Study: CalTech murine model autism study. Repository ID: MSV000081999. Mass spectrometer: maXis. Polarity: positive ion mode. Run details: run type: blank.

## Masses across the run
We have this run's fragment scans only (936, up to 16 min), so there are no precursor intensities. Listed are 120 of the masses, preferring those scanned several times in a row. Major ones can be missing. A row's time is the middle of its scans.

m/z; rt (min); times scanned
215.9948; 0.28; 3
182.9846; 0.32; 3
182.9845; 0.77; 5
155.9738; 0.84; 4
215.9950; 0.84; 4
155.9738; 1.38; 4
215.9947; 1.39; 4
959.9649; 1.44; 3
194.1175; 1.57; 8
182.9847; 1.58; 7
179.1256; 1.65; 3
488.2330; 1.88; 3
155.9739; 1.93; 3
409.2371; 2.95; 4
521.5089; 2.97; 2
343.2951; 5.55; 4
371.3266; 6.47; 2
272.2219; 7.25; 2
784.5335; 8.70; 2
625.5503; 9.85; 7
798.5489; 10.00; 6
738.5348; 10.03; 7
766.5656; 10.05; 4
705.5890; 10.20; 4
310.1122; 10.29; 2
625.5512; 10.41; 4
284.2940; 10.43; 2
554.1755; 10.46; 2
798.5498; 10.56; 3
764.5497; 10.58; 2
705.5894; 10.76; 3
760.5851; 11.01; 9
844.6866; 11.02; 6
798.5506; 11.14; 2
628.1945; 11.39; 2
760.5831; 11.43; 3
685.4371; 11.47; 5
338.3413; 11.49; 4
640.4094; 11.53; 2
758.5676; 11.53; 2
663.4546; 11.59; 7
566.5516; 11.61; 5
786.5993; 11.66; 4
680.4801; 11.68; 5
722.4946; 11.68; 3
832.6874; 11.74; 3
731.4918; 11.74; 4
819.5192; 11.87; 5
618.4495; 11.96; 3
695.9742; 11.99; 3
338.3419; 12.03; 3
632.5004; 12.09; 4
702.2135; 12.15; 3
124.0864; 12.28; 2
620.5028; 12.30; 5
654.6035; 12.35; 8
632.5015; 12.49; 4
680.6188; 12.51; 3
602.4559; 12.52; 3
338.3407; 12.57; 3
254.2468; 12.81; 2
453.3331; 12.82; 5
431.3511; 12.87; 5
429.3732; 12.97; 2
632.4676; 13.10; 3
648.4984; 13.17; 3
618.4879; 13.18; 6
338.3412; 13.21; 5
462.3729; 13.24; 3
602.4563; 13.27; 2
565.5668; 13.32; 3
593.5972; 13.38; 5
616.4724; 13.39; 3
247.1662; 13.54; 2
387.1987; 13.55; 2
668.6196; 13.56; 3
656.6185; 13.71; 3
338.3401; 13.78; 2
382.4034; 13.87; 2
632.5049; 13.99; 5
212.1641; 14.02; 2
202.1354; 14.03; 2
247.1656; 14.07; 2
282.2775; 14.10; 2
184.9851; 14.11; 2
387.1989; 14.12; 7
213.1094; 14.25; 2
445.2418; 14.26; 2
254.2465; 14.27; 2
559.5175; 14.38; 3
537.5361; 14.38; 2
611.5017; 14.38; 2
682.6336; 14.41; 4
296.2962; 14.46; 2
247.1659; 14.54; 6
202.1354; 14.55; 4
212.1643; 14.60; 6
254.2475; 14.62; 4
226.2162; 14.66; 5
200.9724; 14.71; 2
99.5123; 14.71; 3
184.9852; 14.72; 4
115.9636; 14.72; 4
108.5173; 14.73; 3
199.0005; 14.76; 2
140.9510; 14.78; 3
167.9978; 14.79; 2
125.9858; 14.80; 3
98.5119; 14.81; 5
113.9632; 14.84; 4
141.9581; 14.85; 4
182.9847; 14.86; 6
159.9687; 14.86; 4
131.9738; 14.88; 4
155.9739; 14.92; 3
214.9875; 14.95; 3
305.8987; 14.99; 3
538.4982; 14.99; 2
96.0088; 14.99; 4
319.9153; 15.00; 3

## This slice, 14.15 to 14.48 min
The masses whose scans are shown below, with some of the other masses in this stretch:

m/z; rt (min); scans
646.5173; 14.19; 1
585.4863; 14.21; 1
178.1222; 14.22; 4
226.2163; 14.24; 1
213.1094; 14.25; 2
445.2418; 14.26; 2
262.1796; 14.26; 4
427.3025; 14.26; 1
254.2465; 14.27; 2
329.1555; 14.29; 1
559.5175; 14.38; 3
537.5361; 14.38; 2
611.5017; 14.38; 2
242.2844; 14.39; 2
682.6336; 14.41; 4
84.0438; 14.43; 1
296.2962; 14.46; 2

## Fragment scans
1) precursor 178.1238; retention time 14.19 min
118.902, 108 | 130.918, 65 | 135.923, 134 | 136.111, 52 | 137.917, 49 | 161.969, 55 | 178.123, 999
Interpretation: The ion is C11H16NO+. A better scan would help confirm this.

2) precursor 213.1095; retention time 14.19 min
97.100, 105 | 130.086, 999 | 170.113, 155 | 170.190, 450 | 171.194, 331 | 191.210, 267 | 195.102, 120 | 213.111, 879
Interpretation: No confident match or formula.

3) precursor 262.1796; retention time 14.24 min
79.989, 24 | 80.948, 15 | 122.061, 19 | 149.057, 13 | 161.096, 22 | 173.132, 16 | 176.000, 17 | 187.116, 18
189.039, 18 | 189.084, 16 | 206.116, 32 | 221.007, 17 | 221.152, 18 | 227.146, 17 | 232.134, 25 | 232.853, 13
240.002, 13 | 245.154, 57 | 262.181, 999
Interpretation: Tentative composition C16H24NO2+. (p = 0.81).
Peak formulas, by exact mass:
122.061 = C7H8NO+ (loss of C9H16O)
161.096 = C11H13O+ (loss of C5H11NO)
173.132 = C13H17+ (loss of C3H7NO2)
206.116 = C12H16NO2+ (loss of C4H8)
221.152 = C14H21O2+ (loss of C2H3N)
232.134 = C14H18NO2+ (loss of C2H6)
245.154 = C16H21O2+ (loss of NH3)
262.181 = C16H24NO2+ precursor

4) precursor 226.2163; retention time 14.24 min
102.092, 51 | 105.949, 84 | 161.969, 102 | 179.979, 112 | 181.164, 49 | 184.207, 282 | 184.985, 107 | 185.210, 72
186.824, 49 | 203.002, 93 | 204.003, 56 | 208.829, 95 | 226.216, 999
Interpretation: Tentative composition C14H28NO+.

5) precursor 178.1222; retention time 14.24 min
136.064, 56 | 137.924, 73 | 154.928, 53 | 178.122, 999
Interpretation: The ion is C11H16NO+. A better scan would help confirm this.

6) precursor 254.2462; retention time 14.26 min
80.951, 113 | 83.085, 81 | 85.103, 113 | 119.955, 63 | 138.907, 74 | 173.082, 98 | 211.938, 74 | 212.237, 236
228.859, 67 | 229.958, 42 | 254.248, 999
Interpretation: Tentative composition C16H32NO+. A better scan would help confirm this.

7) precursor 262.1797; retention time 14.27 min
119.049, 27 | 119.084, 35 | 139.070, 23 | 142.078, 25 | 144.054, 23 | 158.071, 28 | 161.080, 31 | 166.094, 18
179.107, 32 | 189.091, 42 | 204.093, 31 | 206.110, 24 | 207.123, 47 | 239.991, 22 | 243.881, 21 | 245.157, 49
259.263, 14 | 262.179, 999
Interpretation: Tentative composition C16H24NO2+.

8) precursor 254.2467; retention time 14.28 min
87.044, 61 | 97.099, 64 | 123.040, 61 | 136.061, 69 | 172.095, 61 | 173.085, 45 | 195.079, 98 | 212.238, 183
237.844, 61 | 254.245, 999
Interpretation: Tentative composition C16H32NO+. A better scan would help confirm this.

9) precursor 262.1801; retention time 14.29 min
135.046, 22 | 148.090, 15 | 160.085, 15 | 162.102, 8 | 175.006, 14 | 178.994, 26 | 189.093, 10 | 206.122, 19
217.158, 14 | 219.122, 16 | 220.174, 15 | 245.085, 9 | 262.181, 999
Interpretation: Tentative composition C16H24NO2+.

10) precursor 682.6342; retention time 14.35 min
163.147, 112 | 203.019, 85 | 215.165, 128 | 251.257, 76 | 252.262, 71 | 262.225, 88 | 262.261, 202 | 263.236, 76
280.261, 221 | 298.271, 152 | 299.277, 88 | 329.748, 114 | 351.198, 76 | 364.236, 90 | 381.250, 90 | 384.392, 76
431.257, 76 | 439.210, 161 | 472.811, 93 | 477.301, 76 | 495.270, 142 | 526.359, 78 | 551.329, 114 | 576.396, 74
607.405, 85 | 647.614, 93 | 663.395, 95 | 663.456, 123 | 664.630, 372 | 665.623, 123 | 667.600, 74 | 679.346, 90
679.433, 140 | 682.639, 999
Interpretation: Tentative composition C42H84NO5+.

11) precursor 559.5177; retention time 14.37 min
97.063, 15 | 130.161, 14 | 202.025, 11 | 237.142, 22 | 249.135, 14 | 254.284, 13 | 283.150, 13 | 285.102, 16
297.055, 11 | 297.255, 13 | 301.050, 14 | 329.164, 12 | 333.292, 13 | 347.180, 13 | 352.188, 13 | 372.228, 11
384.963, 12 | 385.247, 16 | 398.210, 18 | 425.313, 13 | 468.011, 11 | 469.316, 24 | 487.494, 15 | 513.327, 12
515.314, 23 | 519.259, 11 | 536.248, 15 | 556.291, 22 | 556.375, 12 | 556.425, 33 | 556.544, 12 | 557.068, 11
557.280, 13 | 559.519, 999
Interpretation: The ion is C34H68N2NaO2+. This ion alone may not settle the call.

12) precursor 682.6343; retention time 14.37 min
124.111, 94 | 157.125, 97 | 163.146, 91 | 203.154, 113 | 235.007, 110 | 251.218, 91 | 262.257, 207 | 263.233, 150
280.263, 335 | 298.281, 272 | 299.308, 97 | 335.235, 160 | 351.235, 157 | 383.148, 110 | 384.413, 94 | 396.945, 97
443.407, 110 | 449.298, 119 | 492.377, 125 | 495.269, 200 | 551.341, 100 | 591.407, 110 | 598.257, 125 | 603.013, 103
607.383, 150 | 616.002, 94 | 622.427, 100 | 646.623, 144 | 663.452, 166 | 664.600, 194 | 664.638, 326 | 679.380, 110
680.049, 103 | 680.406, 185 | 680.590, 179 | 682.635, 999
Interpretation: Tentatively the lipid Cer 42:1;O4 (C42H83NO5, [M+H]+). Much of the strong signal is not assigned to this ion.

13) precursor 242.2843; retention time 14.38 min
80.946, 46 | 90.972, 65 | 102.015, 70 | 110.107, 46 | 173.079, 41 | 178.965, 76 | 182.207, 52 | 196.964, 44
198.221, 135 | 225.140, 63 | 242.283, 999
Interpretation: The ion is C16H36N+.

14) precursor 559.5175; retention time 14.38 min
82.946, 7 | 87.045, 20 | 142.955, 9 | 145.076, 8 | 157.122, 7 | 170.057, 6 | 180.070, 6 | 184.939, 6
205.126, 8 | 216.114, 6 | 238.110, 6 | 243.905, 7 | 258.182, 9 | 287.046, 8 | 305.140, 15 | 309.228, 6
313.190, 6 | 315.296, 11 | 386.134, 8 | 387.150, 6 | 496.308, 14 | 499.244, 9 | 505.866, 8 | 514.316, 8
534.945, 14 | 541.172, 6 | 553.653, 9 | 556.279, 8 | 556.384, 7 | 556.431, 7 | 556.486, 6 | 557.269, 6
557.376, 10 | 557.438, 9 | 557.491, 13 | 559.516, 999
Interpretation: The ion is C34H68N2NaO2+. This ion alone may not settle the call.

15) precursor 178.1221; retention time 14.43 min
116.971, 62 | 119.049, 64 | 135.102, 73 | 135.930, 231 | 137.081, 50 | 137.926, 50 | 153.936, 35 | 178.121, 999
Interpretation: Neutral losses: C3H9N to 119.049.

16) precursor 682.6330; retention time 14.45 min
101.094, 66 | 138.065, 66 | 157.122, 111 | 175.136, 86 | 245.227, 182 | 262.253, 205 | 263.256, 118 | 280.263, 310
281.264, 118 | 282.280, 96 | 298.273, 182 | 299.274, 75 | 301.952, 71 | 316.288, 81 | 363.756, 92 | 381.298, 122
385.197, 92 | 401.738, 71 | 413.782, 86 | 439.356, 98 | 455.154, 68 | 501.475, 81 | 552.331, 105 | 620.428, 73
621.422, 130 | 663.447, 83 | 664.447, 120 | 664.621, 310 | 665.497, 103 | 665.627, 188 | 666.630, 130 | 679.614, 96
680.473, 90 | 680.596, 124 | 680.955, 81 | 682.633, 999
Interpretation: Probably Cer 42:1;O4, C42H83NO5, as [M+H]+.

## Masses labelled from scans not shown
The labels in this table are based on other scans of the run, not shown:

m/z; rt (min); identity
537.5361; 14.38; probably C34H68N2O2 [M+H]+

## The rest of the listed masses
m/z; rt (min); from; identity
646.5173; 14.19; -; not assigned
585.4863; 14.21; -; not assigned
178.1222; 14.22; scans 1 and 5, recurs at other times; probably C11H16NO+ (perhaps background, or a peak's tail)
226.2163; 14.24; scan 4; tentatively C14H28NO+
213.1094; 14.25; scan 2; not assigned
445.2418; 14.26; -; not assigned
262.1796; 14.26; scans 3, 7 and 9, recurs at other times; tentatively C16H24NO2+ (perhaps background, or a peak's tail)
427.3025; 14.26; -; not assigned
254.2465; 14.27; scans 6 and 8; tentatively C16H32NO+
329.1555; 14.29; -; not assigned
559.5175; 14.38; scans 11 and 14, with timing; probably [M+Na]+ of the molecule that gives 537.5361 (C34H68N2O2)
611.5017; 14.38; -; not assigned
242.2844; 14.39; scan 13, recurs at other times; probably C16H36N+ (perhaps background, or a peak's tail)
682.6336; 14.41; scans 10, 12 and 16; likely Cer 42:1;O4, C42H83NO5 [M+H]+
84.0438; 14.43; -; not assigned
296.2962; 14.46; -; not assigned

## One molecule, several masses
- At 14.38 min, 2 masses probably come from one molecule, C34H68N2O2: 537.5361 [M+H]+ and 559.5175 [M+Na]+.